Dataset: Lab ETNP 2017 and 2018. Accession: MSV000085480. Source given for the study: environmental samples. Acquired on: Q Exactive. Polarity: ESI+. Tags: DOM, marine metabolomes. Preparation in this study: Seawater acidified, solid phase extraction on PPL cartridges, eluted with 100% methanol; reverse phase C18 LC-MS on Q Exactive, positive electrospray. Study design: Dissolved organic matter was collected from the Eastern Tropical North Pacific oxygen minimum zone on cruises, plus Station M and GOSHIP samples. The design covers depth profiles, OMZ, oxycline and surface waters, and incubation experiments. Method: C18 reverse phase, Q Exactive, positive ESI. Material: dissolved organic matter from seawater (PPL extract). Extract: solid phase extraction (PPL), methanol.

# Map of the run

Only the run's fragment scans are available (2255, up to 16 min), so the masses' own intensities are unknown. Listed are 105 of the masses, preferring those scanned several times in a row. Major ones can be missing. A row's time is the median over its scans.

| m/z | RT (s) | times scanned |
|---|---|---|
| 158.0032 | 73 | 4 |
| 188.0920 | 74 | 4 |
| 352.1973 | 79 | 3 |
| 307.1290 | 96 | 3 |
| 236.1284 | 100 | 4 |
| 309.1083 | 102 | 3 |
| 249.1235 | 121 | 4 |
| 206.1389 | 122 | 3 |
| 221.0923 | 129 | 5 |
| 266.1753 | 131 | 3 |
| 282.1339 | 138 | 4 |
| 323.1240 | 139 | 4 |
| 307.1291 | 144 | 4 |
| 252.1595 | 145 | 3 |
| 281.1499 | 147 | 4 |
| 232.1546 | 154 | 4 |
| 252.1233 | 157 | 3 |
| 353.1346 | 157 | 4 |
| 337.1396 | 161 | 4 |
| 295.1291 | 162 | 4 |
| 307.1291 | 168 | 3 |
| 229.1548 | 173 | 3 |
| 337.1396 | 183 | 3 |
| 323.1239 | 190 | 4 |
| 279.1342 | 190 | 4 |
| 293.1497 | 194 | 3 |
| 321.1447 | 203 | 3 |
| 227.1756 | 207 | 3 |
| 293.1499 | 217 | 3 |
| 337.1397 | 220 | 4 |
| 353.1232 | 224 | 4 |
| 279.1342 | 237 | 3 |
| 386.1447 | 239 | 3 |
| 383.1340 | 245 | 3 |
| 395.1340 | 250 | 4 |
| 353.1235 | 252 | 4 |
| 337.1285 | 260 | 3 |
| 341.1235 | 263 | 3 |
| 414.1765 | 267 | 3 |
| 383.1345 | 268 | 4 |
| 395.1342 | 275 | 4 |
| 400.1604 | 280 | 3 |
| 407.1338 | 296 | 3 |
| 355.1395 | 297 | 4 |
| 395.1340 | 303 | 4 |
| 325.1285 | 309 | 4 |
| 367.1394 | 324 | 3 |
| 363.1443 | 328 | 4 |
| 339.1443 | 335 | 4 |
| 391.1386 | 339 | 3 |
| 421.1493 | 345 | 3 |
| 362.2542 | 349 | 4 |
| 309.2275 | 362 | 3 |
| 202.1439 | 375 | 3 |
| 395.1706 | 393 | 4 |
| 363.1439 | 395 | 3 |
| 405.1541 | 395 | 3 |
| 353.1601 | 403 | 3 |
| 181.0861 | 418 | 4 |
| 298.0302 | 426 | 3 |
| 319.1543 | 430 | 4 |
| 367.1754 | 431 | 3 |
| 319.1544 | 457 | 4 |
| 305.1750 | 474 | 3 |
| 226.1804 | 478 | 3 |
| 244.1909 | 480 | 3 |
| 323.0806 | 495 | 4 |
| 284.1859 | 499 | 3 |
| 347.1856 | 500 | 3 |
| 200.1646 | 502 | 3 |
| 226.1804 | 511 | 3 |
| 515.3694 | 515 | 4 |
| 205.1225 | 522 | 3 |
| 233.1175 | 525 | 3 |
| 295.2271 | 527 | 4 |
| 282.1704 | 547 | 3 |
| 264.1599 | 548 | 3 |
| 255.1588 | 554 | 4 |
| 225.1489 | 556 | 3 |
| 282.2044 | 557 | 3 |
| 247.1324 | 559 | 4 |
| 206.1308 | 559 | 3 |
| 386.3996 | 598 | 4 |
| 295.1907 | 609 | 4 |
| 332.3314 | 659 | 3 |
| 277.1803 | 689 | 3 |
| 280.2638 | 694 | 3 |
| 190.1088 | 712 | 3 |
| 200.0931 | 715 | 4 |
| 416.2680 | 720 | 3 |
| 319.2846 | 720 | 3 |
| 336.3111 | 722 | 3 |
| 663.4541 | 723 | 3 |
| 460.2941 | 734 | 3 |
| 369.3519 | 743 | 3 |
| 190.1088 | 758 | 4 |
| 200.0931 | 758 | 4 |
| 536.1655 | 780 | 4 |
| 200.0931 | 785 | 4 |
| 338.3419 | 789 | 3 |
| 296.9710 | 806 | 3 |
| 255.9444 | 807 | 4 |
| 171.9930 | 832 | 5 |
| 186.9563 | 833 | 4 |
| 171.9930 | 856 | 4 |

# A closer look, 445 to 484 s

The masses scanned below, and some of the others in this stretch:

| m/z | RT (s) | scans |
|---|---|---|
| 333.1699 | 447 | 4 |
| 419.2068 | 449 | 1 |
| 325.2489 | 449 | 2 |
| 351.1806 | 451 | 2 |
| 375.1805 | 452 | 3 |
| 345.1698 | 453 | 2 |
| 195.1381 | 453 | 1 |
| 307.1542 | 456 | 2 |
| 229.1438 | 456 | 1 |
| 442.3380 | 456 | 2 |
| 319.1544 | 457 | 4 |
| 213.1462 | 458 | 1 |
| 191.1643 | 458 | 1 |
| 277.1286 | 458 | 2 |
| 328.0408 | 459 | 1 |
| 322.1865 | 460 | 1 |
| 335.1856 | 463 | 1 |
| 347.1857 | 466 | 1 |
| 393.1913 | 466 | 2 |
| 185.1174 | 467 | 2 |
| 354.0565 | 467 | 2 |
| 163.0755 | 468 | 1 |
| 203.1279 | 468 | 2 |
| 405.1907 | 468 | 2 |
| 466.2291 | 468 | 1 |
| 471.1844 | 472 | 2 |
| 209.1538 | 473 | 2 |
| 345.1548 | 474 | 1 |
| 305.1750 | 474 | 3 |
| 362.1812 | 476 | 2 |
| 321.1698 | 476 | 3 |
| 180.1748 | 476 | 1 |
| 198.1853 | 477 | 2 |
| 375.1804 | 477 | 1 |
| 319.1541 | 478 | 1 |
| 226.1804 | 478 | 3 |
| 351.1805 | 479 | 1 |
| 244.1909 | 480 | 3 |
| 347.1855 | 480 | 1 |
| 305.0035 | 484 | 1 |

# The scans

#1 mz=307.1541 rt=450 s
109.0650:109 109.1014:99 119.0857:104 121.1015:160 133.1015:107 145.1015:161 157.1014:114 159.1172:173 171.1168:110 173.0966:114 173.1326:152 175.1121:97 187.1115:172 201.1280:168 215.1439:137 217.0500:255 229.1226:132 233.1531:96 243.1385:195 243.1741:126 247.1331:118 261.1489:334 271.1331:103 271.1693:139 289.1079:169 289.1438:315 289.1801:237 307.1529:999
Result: C17H23O5+; most likely C17H22O5 as [M+H]+. No structure assigned.
Chance of each structure for C17H22O5 [M+H]+:
  Tenulin, CC1CC2OC(=O)C3(C)C2C(OC3(C)O)C2(C)C(=O)C=CC12: 0.18
  Arnicolide A, CC(=O)OC1C2C(CC(C)C3C=CC(=O)C31C)OC(=O)C2C: 0.08
  other: 0.74
Fragment ions:
  m/z 109.0650 C7H9O+ loss of C10H14O4
  m/z 109.1014 C8H13+ loss of C9H10O5
  m/z 119.0857 C9H11+ loss of C8H12O5
  m/z 121.1015 C9H13+ loss of C8H10O5
  m/z 133.1015 C10H13+ loss of C7H10O5
  m/z 145.1015 C11H13+ loss of C6H10O5
  m/z 157.1014 C12H13+ loss of C5H10O5
  m/z 159.1172 C12H15+ loss of C5H8O5
  m/z 171.1168 C13H15+ loss of C4H8O5
  m/z 173.0966 C12H13O+ loss of C5H10O4
  m/z 173.1326 C13H17+ loss of C4H6O5
  m/z 175.1121 C12H15O+ loss of C5H8O4
  m/z 187.1115 C13H15O+ loss of C4H8O4
  m/z 201.1280 C14H17O+ loss of C3H6O4
  m/z 215.1439 C15H19O+ loss of C2H4O4
  m/z 229.1226 C15H17O2+ loss of C2H6O3
  m/z 233.1531 C15H21O2+ loss of C2H2O3
  m/z 243.1385 C16H19O2+ loss of CH2O2 + H2O
  m/z 247.1331 C15H19O3+ loss of C2H4O2
  m/z 261.1489 C16H21O3+ loss of CH2O2
  m/z 271.1331 C17H19O3+ loss of 2 H2O
  m/z 289.1438 C17H21O4+ loss of H2O
  m/z 307.1529 C17H23O5+ precursor

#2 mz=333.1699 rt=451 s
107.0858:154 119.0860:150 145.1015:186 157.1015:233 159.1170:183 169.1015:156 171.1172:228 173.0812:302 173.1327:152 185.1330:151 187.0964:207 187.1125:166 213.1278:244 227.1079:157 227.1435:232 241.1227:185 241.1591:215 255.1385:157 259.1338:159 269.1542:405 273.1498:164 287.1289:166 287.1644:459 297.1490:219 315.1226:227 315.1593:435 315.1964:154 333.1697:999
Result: The ion is C19H25O5+.
Fragment ions:
  m/z 107.0858 C8H11+
  m/z 119.0860 C9H11+
  m/z 145.1015 C11H13+ loss of C8H12O5
  m/z 157.1015 C12H13+ loss of C7H12O5
  m/z 159.1170 C12H15+ loss of C7H10O5
  m/z 169.1015 C13H13+ loss of C6H12O5
  m/z 171.1172 C13H15+ loss of C6H10O5
  m/z 173.0812 C8H13O4+ loss of C11H12O
  m/z 173.1327 C13H17+ loss of C6H8O5
  m/z 185.1330 C14H17+ loss of C5H8O5
  m/z 187.0964 C9H15O4+ loss of C10H10O
  m/z 187.1125 C13H15O+ loss of C6H10O4
  m/z 213.1278 C15H17O+ loss of C4H8O4
  m/z 227.1079 C15H15O2+ loss of C4H10O3
  m/z 227.1435 C16H19O+ loss of C3H6O4
  m/z 241.1227 C16H17O2+ loss of C3H8O3
  m/z 241.1591 C17H21O+ loss of C2H4O4
  m/z 255.1385 C17H19O2+ loss of C2H6O3
  m/z 259.1338 C16H19O3+ loss of C3H6O2
  m/z 269.1542 C18H21O2+ loss of CH2O2 + H2O
  m/z 273.1498 C17H21O3+ loss of C2H4O2
  m/z 287.1289 C17H19O4+ loss of C2H6O
  m/z 287.1644 C18H23O3+ loss of CH2O2
  m/z 297.1490 C19H21O3+ loss of 2 H2O
  m/z 315.1593 C19H23O4+ loss of H2O
  m/z 333.1697 C19H25O5+ precursor

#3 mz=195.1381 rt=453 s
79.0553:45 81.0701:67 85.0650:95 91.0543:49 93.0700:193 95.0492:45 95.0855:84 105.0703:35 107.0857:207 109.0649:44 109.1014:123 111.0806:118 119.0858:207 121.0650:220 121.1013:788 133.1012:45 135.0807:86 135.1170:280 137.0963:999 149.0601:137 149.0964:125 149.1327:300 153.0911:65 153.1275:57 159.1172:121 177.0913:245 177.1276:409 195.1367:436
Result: The ion is C12H19O2+.
Fragment ions:
  m/z 79.0553 C6H7+ loss of C6H12O2
  m/z 81.0701 C6H9+ loss of C6H10O2
  m/z 85.0650 C5H9O+ loss of C7H10O
  m/z 91.0543 C7H7+ loss of C5H12O2
  m/z 93.0700 C7H9+ loss of C5H10O2
  m/z 95.0492 C6H7O+ loss of C6H12O
  m/z 95.0855 C7H11+ loss of C5H8O2
  m/z 107.0857 C8H11+ loss of C4H8O2
  m/z 109.0649 C7H9O+ loss of C5H10O
  m/z 109.1014 C8H13+ loss of C4H6O2
  m/z 111.0806 C7H11O+ loss of C5H8O
  m/z 119.0858 C9H11+ loss of C3H8O2
  m/z 121.0650 C8H9O+ loss of C4H10O
  m/z 121.1013 C9H13+ loss of C3H6O2
  m/z 133.1012 C10H13+ loss of C2H6O2
  m/z 135.0807 C9H11O+ loss of C3H8O
  m/z 135.1170 C10H15+ loss of C2H4O2
  m/z 137.0963 C9H13O+ loss of C3H6O
  m/z 149.0964 C10H13O+ loss of C2H6O
  m/z 149.1327 C11H17+ loss of CH2O2
  m/z 153.0911 C9H13O2+ loss of C3H6
  m/z 153.1275 C10H17O+ loss of C2H2O
  m/z 159.1172 C12H15+ loss of 2 H2O
  m/z 177.1276 C12H17O+ loss of H2O
  m/z 195.1367 C12H19O2+ precursor

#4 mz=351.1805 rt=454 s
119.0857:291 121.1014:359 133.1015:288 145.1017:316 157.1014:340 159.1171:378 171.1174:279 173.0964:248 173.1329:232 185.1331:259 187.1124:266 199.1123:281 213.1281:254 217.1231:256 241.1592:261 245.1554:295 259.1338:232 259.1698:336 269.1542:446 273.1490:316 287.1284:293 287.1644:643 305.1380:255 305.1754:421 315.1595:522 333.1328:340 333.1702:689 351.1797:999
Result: C19H27O6+; most likely C19H26O6 as [M+H]+. No structure assigned.
Fragment ions:
  m/z 119.0857 C9H11+
  m/z 121.1014 C9H13+
  m/z 133.1015 C10H13+
  m/z 145.1017 C11H13+
  m/z 157.1014 C12H13+ loss of C7H14O6
  m/z 159.1171 C12H15+ loss of C7H12O6
  m/z 171.1174 C13H15+ loss of C6H12O6
  m/z 173.0964 C12H13O+ loss of C7H14O5
  m/z 173.1329 C13H17+ loss of C6H10O6
  m/z 185.1331 C14H17+ loss of C5H10O6
  m/z 187.1124 C13H15O+ loss of C6H12O5
  m/z 199.1123 C14H15O+ loss of C5H12O5
  m/z 213.1281 C15H17O+ loss of C4H10O5
  m/z 217.1231 C14H17O2+ loss of C5H10O4
  m/z 241.1592 C17H21O+ loss of C2H6O5
  m/z 259.1338 C16H19O3+ loss of C3H8O3
  m/z 259.1698 C17H23O2+ loss of C2H4O4
  m/z 269.1542 C18H21O2+
  m/z 273.1490 C17H21O3+ loss of C2H6O3
  m/z 287.1284 C17H19O4+
  m/z 287.1644 C18H23O3+ loss of CH2O2 + H2O
  m/z 305.1380 C17H21O5+ loss of C2H6O
  m/z 305.1754 C18H25O4+ loss of CH2O2
  m/z 315.1595 C19H23O4+ loss of 2 H2O
  m/z 333.1702 C19H25O5+ loss of H2O
  m/z 351.1797 C19H27O6+ precursor

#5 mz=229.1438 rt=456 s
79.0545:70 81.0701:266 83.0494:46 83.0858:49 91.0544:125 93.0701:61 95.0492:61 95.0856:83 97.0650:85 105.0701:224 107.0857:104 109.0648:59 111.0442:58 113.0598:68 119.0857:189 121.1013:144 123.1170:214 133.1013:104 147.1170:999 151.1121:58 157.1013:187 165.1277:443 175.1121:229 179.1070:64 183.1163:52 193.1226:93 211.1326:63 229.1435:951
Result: C12H20O4, [M+H]+: FA 12:2;O2 or an isomer (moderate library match). (fatty acid).
Fragment ions:
  m/z 79.0545 C6H7+ loss of C6H14O4
  m/z 81.0701 C6H9+ loss of C6H12O4
  m/z 83.0494 C5H7O+ loss of C7H14O3
  m/z 83.0858 C6H11+ loss of C6H10O4
  m/z 91.0544 C7H7+
  m/z 93.0701 C7H9+ loss of C5H12O4
  m/z 95.0492 C6H7O+ loss of C6H14O3
  m/z 95.0856 C7H11+ loss of C5H10O4
  m/z 97.0650 C6H9O+ loss of C6H12O3
  m/z 105.0701 C8H9+
  m/z 107.0857 C8H11+ loss of C4H10O4
  m/z 109.0648 C7H9O+ loss of C5H12O3
  m/z 113.0598 C6H9O2+ loss of C6H12O2
  m/z 119.0857 C9H11+
  m/z 121.1013 C9H13+ loss of C3H8O4
  m/z 123.1170 C9H15+ loss of C3H6O4
  m/z 133.1013 C10H13+
  m/z 147.1170 C11H15+
  m/z 157.1013 C12H13+
  m/z 165.1277 C11H17O+ loss of CH2O2 + H2O
  m/z 175.1121 C12H15O+ loss of 3 H2O
  m/z 193.1226 C12H17O2+ loss of 2 H2O
  m/z 229.1435 C12H21O4+ precursor

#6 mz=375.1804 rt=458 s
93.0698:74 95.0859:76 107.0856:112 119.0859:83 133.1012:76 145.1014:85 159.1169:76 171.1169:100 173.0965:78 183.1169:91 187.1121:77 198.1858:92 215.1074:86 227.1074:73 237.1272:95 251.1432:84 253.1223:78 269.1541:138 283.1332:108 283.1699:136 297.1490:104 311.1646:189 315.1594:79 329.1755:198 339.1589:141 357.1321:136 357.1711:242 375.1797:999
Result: The ion is C21H27O6+.
Fragment ions:
  m/z 93.0698 C7H9+
  m/z 95.0859 C7H11+
  m/z 107.0856 C8H11+
  m/z 119.0859 C9H11+
  m/z 133.1012 C10H13+
  m/z 145.1014 C11H13+
  m/z 159.1169 C12H15+
  m/z 171.1169 C13H15+
  m/z 173.0965 C12H13O+
  m/z 183.1169 C14H15+ loss of C7H12O6
  m/z 187.1121 C13H15O+ loss of C8H12O5
  m/z 215.1074 C14H15O2+ loss of C7H12O4
  m/z 227.1074 C15H15O2+ loss of C6H12O4
  m/z 237.1272 C17H17O+ loss of C4H10O5
  m/z 251.1432 C18H19O+ loss of C3H8O5
  m/z 253.1223 C17H17O2+ loss of C4H10O4
  m/z 269.1541 C18H21O2+ loss of C3H6O4
  m/z 283.1332 C18H19O3+ loss of C3H8O3
  m/z 283.1699 C19H23O2+ loss of C2H4O4
  m/z 297.1490 C19H21O3+ loss of C2H6O3
  m/z 311.1646 C20H23O3+ loss of CH2O2 + H2O
  m/z 315.1594 C19H23O4+ loss of C2H4O2
  m/z 329.1755 C20H25O4+ loss of CH2O2
  m/z 339.1589 C21H23O4+ loss of 2 H2O
  m/z 357.1711 C21H25O5+ loss of H2O
  m/z 375.1797 C21H27O6+ precursor

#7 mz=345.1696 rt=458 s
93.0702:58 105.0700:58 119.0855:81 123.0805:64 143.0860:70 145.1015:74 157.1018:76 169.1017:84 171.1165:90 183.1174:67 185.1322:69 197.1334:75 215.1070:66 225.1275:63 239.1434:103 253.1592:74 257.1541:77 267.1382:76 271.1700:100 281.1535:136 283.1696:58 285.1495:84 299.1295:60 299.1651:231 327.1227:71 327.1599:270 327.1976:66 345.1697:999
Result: The ion is C20H25O5+.
Fragment ions:
  m/z 93.0702 C7H9+
  m/z 105.0700 C8H9+
  m/z 119.0855 C9H11+
  m/z 123.0805 C8H11O+
  m/z 143.0860 C11H11+
  m/z 145.1015 C11H13+
  m/z 157.1018 C12H13+ loss of C8H12O5
  m/z 169.1017 C13H13+ loss of C7H12O5
  m/z 171.1165 C13H15+ loss of C7H10O5
  m/z 183.1174 C14H15+ loss of C6H10O5
  m/z 185.1322 C14H17+ loss of C6H8O5
  m/z 197.1334 C15H17+ loss of C5H8O5
  m/z 215.1070 C14H15O2+ loss of C6H10O3
  m/z 225.1275 C16H17O+ loss of C4H8O4
  m/z 239.1434 C17H19O+ loss of C3H6O4
  m/z 253.1592 C18H21O+ loss of C2H4O4
  m/z 257.1541 C17H21O2+ loss of C3H4O3
  m/z 267.1382 C18H19O2+ loss of C2H6O3
  m/z 271.1700 C18H23O2+ loss of C2H2O3
  m/z 281.1535 C19H21O2+ loss of CH2O2 + H2O
  m/z 283.1696 C19H23O2+ loss of CH2O3
  m/z 285.1495 C18H21O3+ loss of C2H4O2
  m/z 299.1651 C19H23O3+ loss of CH2O2
  m/z 327.1599 C20H23O4+ loss of H2O
  m/z 345.1697 C20H25O5+ precursor

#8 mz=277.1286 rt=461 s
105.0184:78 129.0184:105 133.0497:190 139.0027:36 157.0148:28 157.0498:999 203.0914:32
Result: [M+H]+ of Triethyl citrate (C12H20O7); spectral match. CCOC(=O)CC(O)(CC(=O)OCC)C(=O)OCC. Belongs to Organic acids and derivatives > Carboxylic acids and derivatives.
Fragment ions:
  m/z 105.0184 C3H5O4+ loss of C9H16O3
  m/z 129.0184 C5H5O4+ loss of C7H16O3
  m/z 133.0497 C5H9O4+ loss of C7H12O3
  m/z 157.0498 C7H9O4+ loss of C5H12O3
  m/z 203.0914 C9H15O5+ loss of C3H6O2

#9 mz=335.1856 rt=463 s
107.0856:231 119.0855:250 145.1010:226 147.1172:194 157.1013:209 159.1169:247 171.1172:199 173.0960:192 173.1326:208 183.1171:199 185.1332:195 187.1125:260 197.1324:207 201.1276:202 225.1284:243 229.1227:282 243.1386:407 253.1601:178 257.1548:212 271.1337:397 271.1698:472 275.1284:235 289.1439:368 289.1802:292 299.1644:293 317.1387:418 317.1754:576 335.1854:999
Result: The ion is C19H27O5+.
Fragment ions:
  m/z 107.0856 C8H11+
  m/z 119.0855 C9H11+
  m/z 145.1010 C11H13+ loss of C8H14O5
  m/z 147.1172 C11H15+ loss of C8H12O5
  m/z 157.1013 C12H13+ loss of C7H14O5
  m/z 159.1169 C12H15+ loss of C7H12O5
  m/z 171.1172 C13H15+ loss of C6H12O5
  m/z 173.0960 C12H13O+ loss of C7H14O4
  m/z 173.1326 C13H17+ loss of C6H10O5
  m/z 183.1171 C14H15+ loss of C5H12O5
  m/z 185.1332 C14H17+ loss of C5H10O5
  m/z 187.1125 C13H15O+ loss of C6H12O4
  m/z 197.1324 C15H17+ loss of C4H10O5
  m/z 201.1276 C14H17O+ loss of C5H10O4
  m/z 225.1284 C16H17O+
  m/z 229.1227 C15H17O2+ loss of C4H10O3
  m/z 243.1386 C16H19O2+ loss of C3H8O3
  m/z 257.1548 C17H21O2+ loss of C2H6O3
  m/z 271.1337 C17H19O3+
  m/z 271.1698 C18H23O2+ loss of CH2O2 + H2O
  m/z 275.1284 C16H19O4+ loss of C3H8O
  m/z 289.1439 C17H21O4+ loss of C2H6O
  m/z 289.1802 C18H25O3+ loss of CH2O2
  m/z 299.1644 C19H23O3+ loss of 2 H2O
  m/z 317.1754 C19H25O4+ loss of H2O
  m/z 335.1854 C19H27O5+ precursor

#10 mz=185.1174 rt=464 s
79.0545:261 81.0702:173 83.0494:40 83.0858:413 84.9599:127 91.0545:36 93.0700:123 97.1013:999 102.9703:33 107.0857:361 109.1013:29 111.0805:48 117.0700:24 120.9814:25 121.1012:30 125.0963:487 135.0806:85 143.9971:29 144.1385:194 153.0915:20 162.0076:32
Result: The ion is C10H17O3+.
Fragment ions:
  m/z 79.0545 C6H7+ loss of C4H10O3
  m/z 81.0702 C6H9+ loss of C4H8O3
  m/z 83.0494 C5H7O+ loss of C5H10O2
  m/z 83.0858 C6H11+ loss of C4H6O3
  m/z 93.0700 C7H9+ loss of C3H8O3
  m/z 97.1013 C7H13+ loss of C3H4O3
  m/z 107.0857 C8H11+ loss of C2H6O3
  m/z 111.0805 C7H11O+ loss of C3H6O2
  m/z 125.0963 C8H13O+ loss of C2H4O2
  m/z 135.0806 C9H11O+

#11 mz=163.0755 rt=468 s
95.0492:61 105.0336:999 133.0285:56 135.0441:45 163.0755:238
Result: The ion is C10H11O2+.
Fragment ions:
  m/z 95.0492 C6H7O+ loss of C4H4O
  m/z 105.0336 C7H5O+ loss of C3H6O
  m/z 133.0285 C8H5O2+ loss of C2H6
  m/z 135.0441 C8H7O2+ loss of C2H4
  m/z 163.0755 C10H11O2+ precursor

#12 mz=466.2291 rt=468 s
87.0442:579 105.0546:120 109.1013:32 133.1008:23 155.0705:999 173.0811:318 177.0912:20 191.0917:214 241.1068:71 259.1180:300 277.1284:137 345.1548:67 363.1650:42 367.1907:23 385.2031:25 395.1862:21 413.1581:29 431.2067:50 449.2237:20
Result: Likely CC(O)CC(=O)OC(C)CC(=O)OC(C)CC(=O)OC(C)CC(=O)OC(C)CC(=O)O (C20H32O11, [M+NH4]+). Class: Carboxylic acids and derivatives.
Chance of each structure for C20H32O11 [M+NH4]+:
  CC(O)CC(=O)OC(C)CC(=O)OC(C)CC(=O)OC(C)CC(=O)OC(C)CC(=O)O: 0.73
  other: 0.27
Fragment ions:
  m/z 87.0442 C4H7O2+
  m/z 105.0546 C4H9O3+
  m/z 155.0705 C8H11O3+
  m/z 173.0811 C8H13O4+
  m/z 191.0917 C8H15O5+
  m/z 241.1068 C12H17O5+
  m/z 259.1180 C12H19O6+
  m/z 277.1284 C12H21O7+ loss of C8H15NO4
  m/z 345.1548 C16H25O8+ loss of C4H11NO3
  m/z 363.1650 C16H27O9+ loss of C4H9NO2

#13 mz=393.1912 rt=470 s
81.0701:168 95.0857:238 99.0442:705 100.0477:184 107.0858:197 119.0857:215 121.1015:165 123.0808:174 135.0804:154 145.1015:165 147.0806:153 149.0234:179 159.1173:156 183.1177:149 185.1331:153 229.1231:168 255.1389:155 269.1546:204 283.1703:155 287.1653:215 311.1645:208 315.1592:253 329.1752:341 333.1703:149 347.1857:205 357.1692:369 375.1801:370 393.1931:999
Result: C21H29O7+; most likely C21H28O7 as [M+H]+. No structure assigned.
Fragment ions:
  m/z 81.0701 C6H9+
  m/z 95.0857 C7H11+
  m/z 99.0442 C5H7O2+
  m/z 107.0858 C8H11+
  m/z 119.0857 C9H11+
  m/z 121.1015 C9H13+
  m/z 123.0808 C8H11O+
  m/z 135.0804 C9H11O+
  m/z 145.1015 C11H13+
  m/z 147.0806 C10H11O+
  m/z 149.0234 C8H5O3+
  m/z 159.1173 C12H15+
  m/z 183.1177 C14H15+
  m/z 185.1331 C14H17+
  m/z 229.1231 C15H17O2+ loss of C6H12O5
  m/z 255.1389 C17H19O2+ loss of C4H10O5
  m/z 269.1546 C18H21O2+ loss of C3H8O5
  m/z 283.1703 C19H23O2+ loss of C2H6O5
  m/z 287.1653 C18H23O3+ loss of C3H6O4
  m/z 311.1645 C20H23O3+
  m/z 315.1592 C19H23O4+ loss of C2H6O3
  m/z 329.1752 C20H25O4+ loss of CH2O2 + H2O
  m/z 333.1703 C19H25O5+ loss of C2H4O2
  m/z 347.1857 C20H27O5+ loss of CH2O2
  m/z 357.1692 C21H25O5+ loss of 2 H2O
  m/z 375.1801 C21H27O6+ loss of H2O
  m/z 393.1931 C21H29O7+ precursor

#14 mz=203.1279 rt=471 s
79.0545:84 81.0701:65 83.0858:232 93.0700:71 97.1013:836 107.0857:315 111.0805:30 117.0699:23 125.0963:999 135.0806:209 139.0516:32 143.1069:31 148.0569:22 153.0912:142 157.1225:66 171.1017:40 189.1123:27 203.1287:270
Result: [M+H]+ of C10H18O4; a weak lead is COC(=O)CCCCCCCC(=O)O or something close to it.
Chance of each structure for C10H18O4 [M+H]+:
  COC(=O)CCCCCCCC(=O)O: 0.39
  Sebacic acid, O=C(O)CCCCCCCCC(=O)O: 0.09
  other: 0.52
Fragment ions:
  m/z 79.0545 C6H7+
  m/z 81.0701 C6H9+ loss of C4H10O4
  m/z 83.0858 C6H11+ loss of C4H8O4
  m/z 93.0700 C7H9+
  m/z 97.1013 C7H13+ loss of C3H6O4
  m/z 107.0857 C8H11+
  m/z 125.0963 C8H13O+ loss of C2H6O3
  m/z 135.0806 C9H11O+
  m/z 153.0912 C9H13O2+
  m/z 157.1225 C9H17O2+ loss of CH2O2
  m/z 171.1017 C9H15O3+ loss of CH4O
  m/z 203.1287 C10H19O4+ precursor

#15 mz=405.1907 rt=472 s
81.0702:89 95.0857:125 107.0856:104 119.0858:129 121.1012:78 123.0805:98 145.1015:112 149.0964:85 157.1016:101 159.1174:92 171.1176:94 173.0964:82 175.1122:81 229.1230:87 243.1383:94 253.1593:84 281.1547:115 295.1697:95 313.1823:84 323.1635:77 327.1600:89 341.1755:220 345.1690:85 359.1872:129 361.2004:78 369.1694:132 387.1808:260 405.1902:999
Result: C22H29O7+; most likely C22H28O7 as [M+H]+. No structure assigned.
Fragment ions:
  m/z 81.0702 C6H9+
  m/z 95.0857 C7H11+
  m/z 107.0856 C8H11+
  m/z 119.0858 C9H11+
  m/z 121.1012 C9H13+
  m/z 123.0805 C8H11O+
  m/z 145.1015 C11H13+
  m/z 149.0964 C10H13O+
  m/z 157.1016 C12H13+
  m/z 159.1174 C12H15+
  m/z 171.1176 C13H15+
  m/z 173.0964 C12H13O+
  m/z 175.1122 C12H15O+
  m/z 229.1230 C15H17O2+ loss of C7H12O5
  m/z 243.1383 C16H19O2+ loss of C6H10O5
  m/z 253.1593 C18H21O+ loss of C4H8O6
  m/z 281.1547 C19H21O2+ loss of C3H8O5
  m/z 295.1697 C20H23O2+ loss of C2H6O5
  m/z 327.1600 C20H23O4+ loss of C2H6O3
  m/z 341.1755 C21H25O4+ loss of CH2O2 + H2O
  m/z 361.2004 C21H29O5+ loss of CO2
  m/z 369.1694 C22H25O5+ loss of 2 H2O
  m/z 387.1808 C22H27O6+ loss of H2O
  m/z 405.1902 C22H29O7+ precursor

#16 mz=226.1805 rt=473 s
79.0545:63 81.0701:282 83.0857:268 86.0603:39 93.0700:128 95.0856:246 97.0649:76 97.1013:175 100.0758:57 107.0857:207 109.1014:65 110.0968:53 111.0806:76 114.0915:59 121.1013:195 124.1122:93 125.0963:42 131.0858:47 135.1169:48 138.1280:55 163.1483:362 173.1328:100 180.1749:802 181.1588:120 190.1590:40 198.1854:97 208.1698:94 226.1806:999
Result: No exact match. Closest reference: Brassylic acid, O=C(O)CCCCCCCCCCCC(=O)O ([M+H-H2O]+ 227.1642), shifted by -0.9840 (+HN -O). Ion formula C13H24NO2+. Likely change: O replaced by NH (such as acid to amide). The link is tentative.
Fragment ions:
  m/z 79.0545 C6H7+ loss of C7H17NO2
  m/z 81.0701 C6H9+ loss of C7H15NO2
  m/z 83.0857 C6H11+ loss of C7H13NO2
  m/z 93.0700 C7H9+ loss of C6H15NO2
  m/z 95.0856 C7H11+ loss of C6H13NO2
  m/z 97.0649 C6H9O+ loss of C7H15NO
  m/z 97.1013 C7H13+ loss of C6H11NO2
  m/z 100.0758 C5H10NO+ loss of C8H14O
  m/z 107.0857 C8H11+ loss of C5H13NO2
  m/z 109.1014 C8H13+ loss of C5H11NO2
  m/z 110.0968 C7H12N+ loss of C6H12O2
  m/z 111.0806 C7H11O+ loss of C6H13NO
  m/z 114.0915 C6H12NO+ loss of C7H12O
  m/z 121.1013 C9H13+ loss of C4H11NO2
  m/z 124.1122 C8H14N+ loss of C5H10O2
  m/z 125.0963 C8H13O+ loss of C5H11NO
  m/z 131.0858 C10H11+
  m/z 135.1169 C10H15+ loss of C3H9NO2
  m/z 138.1280 C9H16N+ loss of C4H8O2
  m/z 163.1483 C12H19+ loss of CH5NO2
  m/z 173.1328 C13H17+ loss of 2 H2O + NH3
  m/z 180.1749 C12H22N+ loss of CH2O2
  m/z 181.1588 C12H21O+ loss of CH3NO
  m/z 190.1590 C13H20N+ loss of 2 H2O
  m/z 208.1698 C13H22NO+ loss of H2O
  m/z 226.1806 C13H24NO2+ precursor

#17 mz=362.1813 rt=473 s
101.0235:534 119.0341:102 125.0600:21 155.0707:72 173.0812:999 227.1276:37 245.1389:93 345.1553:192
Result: The ion is C16H28NO8+.
Fragment ions:
  m/z 101.0235 C4H5O3+
  m/z 119.0341 C4H7O4+
  m/z 155.0707 C8H11O3+
  m/z 173.0812 C8H13O4+ loss of C8H15NO4
  m/z 245.1389 C12H21O5+ loss of C4H7NO3
  m/z 345.1553 C16H25O8+ loss of NH3

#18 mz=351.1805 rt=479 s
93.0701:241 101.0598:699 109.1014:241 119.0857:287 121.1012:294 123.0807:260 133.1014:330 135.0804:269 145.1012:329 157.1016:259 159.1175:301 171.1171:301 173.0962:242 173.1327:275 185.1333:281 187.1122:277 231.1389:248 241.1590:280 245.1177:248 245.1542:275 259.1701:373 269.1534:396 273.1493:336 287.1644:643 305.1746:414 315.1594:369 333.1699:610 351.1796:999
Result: C19H27O6+; most likely C19H26O6 as [M+H]+. No structure assigned.
Fragment ions:
  m/z 93.0701 C7H9+
  m/z 101.0598 C5H9O2+
  m/z 109.1014 C8H13+
  m/z 119.0857 C9H11+
  m/z 121.1012 C9H13+
  m/z 123.0807 C8H11O+
  m/z 133.1014 C10H13+
  m/z 135.0804 C9H11O+
  m/z 145.1012 C11H13+
  m/z 157.1016 C12H13+ loss of C7H14O6
  m/z 159.1175 C12H15+ loss of C7H12O6
  m/z 171.1171 C13H15+ loss of C6H12O6
  m/z 173.0962 C12H13O+ loss of C7H14O5
  m/z 173.1327 C13H17+ loss of C6H10O6
  m/z 185.1333 C14H17+ loss of C5H10O6
  m/z 187.1122 C13H15O+ loss of C6H12O5
  m/z 231.1389 C15H19O2+ loss of C4H8O4
  m/z 241.1590 C17H21O+ loss of C2H6O5
  m/z 245.1177 C15H17O3+ loss of C4H10O3
  m/z 245.1542 C16H21O2+ loss of C3H6O4
  m/z 259.1701 C17H23O2+ loss of C2H4O4
  m/z 269.1534 C18H21O2+
  m/z 273.1493 C17H21O3+ loss of C2H6O3
  m/z 287.1644 C18H23O3+ loss of CH2O2 + H2O
  m/z 305.1746 C18H25O4+ loss of CH2O2
  m/z 315.1594 C19H23O4+ loss of 2 H2O
  m/z 333.1699 C19H25O5+ loss of H2O
  m/z 351.1796 C19H27O6+ precursor

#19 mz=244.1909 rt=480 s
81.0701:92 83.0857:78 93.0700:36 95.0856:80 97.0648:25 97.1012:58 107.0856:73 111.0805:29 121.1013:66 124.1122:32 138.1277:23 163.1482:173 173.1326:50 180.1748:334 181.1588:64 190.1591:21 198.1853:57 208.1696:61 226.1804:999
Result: C13H26NO3+; most likely C13H25NO3 as [M+H]+. No structure assigned.
Chance of each structure for C13H25NO3 [M+H]+:
  13-amino-13-oxotridecanoic acid, NC(=O)CCCCCCCCCCCC(=O)O (in silico): 0.21
  other: 0.79
Fragment ions:
  m/z 81.0701 C6H9+ loss of C7H17NO3
  m/z 83.0857 C6H11+ loss of C7H15NO3
  m/z 95.0856 C7H11+ loss of C6H15NO3
  m/z 97.1012 C7H13+ loss of C6H13NO3
  m/z 107.0856 C8H11+
  m/z 121.1013 C9H13+
  m/z 163.1482 C12H19+
  m/z 173.1326 C13H17+
  m/z 180.1748 C12H22N+ loss of CH2O2 + H2O
  m/z 181.1588 C12H21O+ loss of CH5NO2
  m/z 198.1853 C12H24NO+ loss of CH2O2
  m/z 208.1696 C13H22NO+ loss of 2 H2O
  m/z 226.1804 C13H24NO2+ loss of H2O

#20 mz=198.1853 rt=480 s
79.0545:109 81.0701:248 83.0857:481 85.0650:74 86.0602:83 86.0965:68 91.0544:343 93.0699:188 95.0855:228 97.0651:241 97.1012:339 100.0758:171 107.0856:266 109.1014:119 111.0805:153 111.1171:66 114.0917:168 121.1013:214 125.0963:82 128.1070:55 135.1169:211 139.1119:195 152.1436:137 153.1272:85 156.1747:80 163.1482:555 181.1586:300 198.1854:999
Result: The ion is C12H24NO+.
Fragment ions:
  m/z 79.0545 C6H7+
  m/z 81.0701 C6H9+ loss of C6H15NO
  m/z 83.0857 C6H11+ loss of C6H13NO
  m/z 85.0650 C5H9O+ loss of C7H15N
  m/z 86.0602 C4H8NO+ loss of C8H16
  m/z 86.0965 C5H12N+ loss of C7H12O
  m/z 91.0544 C7H7+
  m/z 93.0699 C7H9+
  m/z 95.0855 C7H11+ loss of C5H13NO
  m/z 97.0651 C6H9O+ loss of C6H15N
  m/z 97.1012 C7H13+ loss of C5H11NO
  m/z 100.0758 C5H10NO+ loss of C7H14
  m/z 107.0856 C8H11+
  m/z 109.1014 C8H13+ loss of C4H11NO
  m/z 111.0805 C7H11O+ loss of C5H13N
  m/z 111.1171 C8H15+ loss of C4H9NO
  m/z 114.0917 C6H12NO+ loss of C6H12
  m/z 121.1013 C9H13+
  m/z 125.0963 C8H13O+ loss of C4H11N
  m/z 128.1070 C7H14NO+ loss of C5H10
  m/z 135.1169 C10H15+
  m/z 139.1119 C9H15O+ loss of C3H9N
  m/z 152.1436 C10H18N+ loss of C2H6O
  m/z 153.1272 C10H17O+ loss of C2H7N
  m/z 156.1747 C10H22N+ loss of C2H2O
  m/z 163.1482 C12H19+ loss of H2O + NH3
  m/z 181.1586 C12H21O+ loss of NH3
  m/z 198.1854 C12H24NO+ precursor

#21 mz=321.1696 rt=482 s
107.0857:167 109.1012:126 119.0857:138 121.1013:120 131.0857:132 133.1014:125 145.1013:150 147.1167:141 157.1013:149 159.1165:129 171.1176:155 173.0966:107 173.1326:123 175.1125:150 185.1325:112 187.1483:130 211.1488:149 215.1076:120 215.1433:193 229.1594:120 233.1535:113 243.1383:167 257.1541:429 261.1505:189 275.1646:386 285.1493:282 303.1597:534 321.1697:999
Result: C18H25O5+; most likely C18H24O5 as [M+H]+. No structure assigned.
Fragment ions:
  m/z 107.0857 C8H11+
  m/z 109.1012 C8H13+
  m/z 119.0857 C9H11+
  m/z 121.1013 C9H13+
  m/z 131.0857 C10H11+ loss of C8H14O5
  m/z 133.1014 C10H13+ loss of C8H12O5
  m/z 145.1013 C11H13+ loss of C7H12O5
  m/z 147.1167 C11H15+ loss of C7H10O5
  m/z 157.1013 C12H13+ loss of C6H12O5
  m/z 159.1165 C12H15+ loss of C6H10O5
  m/z 171.1176 C13H15+ loss of C5H10O5
  m/z 173.0966 C12H13O+ loss of C6H12O4
  m/z 173.1326 C13H17+ loss of C5H8O5
  m/z 175.1125 C12H15O+ loss of C6H10O4
  m/z 185.1325 C14H17+ loss of C4H8O5
  m/z 187.1483 C14H19+ loss of C4H6O5
  m/z 211.1488 C16H19+ loss of C2H6O5
  m/z 215.1076 C14H15O2+ loss of C4H10O3
  m/z 215.1433 C15H19O+ loss of C3H6O4
  m/z 229.1594 C16H21O+ loss of C2H4O4
  m/z 233.1535 C15H21O2+ loss of C3H4O3
  m/z 243.1383 C16H19O2+ loss of C2H6O3
  m/z 257.1541 C17H21O2+ loss of CH2O2 + H2O
  m/z 275.1646 C17H23O3+ loss of CH2O2
  m/z 285.1493 C18H21O3+ loss of 2 H2O
  m/z 303.1597 C18H23O4+ loss of H2O
  m/z 321.1697 C18H25O5+ precursor

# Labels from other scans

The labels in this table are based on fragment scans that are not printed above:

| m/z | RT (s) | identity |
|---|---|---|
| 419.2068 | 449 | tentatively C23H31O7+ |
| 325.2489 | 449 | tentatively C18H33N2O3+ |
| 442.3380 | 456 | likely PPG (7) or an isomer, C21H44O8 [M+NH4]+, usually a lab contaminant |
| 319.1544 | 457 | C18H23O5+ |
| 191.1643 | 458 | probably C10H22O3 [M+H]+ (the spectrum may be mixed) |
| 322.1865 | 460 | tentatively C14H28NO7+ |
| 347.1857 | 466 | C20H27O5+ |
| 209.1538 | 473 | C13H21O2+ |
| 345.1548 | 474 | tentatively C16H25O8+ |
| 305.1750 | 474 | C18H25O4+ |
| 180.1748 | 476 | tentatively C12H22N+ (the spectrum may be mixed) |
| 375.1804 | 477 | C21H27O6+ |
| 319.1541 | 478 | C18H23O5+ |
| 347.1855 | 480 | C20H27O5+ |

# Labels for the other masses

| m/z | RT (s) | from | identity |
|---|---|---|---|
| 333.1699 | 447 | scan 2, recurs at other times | C19H25O5+ (perhaps background, or a peak's tail) |
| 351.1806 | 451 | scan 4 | probably C19H26O6 [M+H]+ |
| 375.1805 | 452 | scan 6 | C21H27O6+ |
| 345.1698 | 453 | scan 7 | C20H25O5+ |
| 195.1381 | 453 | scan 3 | C12H19O2+ |
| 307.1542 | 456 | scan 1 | probably C17H22O5 [M+H]+ |
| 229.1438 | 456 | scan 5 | tentatively FA 12:2;O2 or an isomer, C12H20O4 [M+H]+ |
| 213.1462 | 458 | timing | probably [M+Na]+ of the molecule that gives 191.1643 (C10H22O3) |
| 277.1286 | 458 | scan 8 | putatively Triethyl citrate, C12H20O7 [M+H]+, usually a lab contaminant |
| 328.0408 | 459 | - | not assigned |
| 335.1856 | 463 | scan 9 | C19H27O5+ |
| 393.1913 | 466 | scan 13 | probably C21H28O7 [M+H]+ |
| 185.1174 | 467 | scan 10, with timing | probably [M+H-H2O]+ of the molecule that gives 203.1279 (tentatively COC(=O)CCCCCCCC(=O)O or an isomer) |
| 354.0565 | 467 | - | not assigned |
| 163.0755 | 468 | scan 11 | C10H11O2+ |
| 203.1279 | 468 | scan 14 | tentatively COC(=O)CCCCCCCC(=O)O or an isomer, C10H18O4 [M+H]+ |
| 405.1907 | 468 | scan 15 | probably C22H28O7 [M+H]+ |
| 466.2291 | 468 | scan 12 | likely CC(O)CC(=O)OC(C)CC(=O)OC(C)CC(=O)OC(C)CC(=O)OC(C)CC(=O)O, C20H32O11 [M+NH4]+ |
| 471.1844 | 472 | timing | probably [M+Na]+ of the molecule that gives 466.2291 (C20H32O11) |
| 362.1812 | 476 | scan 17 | C16H28NO8+ |
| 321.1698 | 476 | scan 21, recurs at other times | probably C18H24O5 [M+H]+ (perhaps background, or a peak's tail) |
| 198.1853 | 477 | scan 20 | C12H24NO+ |
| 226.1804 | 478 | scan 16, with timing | probably [M+H-H2O]+ of the molecule that gives 244.1909 (C13H25NO3) |
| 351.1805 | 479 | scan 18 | probably C19H26O6 [M+H]+ |
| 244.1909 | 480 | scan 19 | probably C13H25NO3 [M+H]+ |
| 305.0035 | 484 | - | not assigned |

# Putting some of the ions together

- At 458 s, 2 masses probably come from one molecule, C10H22O3: 191.1643 [M+H]+ and 213.1462 [M+Na]+.
- At 468 s, 2 masses probably come from one molecule, tentatively COC(=O)CCCCCCCC(=O)O or an isomer (C10H18O4): 203.1279 [M+H]+ and 185.1174 [M+H-H2O]+.
- At 468 s, 2 masses probably come from one molecule, likely CC(O)CC(=O)OC(C)CC(=O)OC(C)CC(=O)OC(C)CC(=O)OC(C)CC(=O)O (C20H32O11): 466.2291 [M+NH4]+ and 471.1844 [M+Na]+.
- At 480 s, 2 masses probably come from one molecule, C13H25NO3: 244.1909 [M+H]+ and 226.1804 [M+H-H2O]+.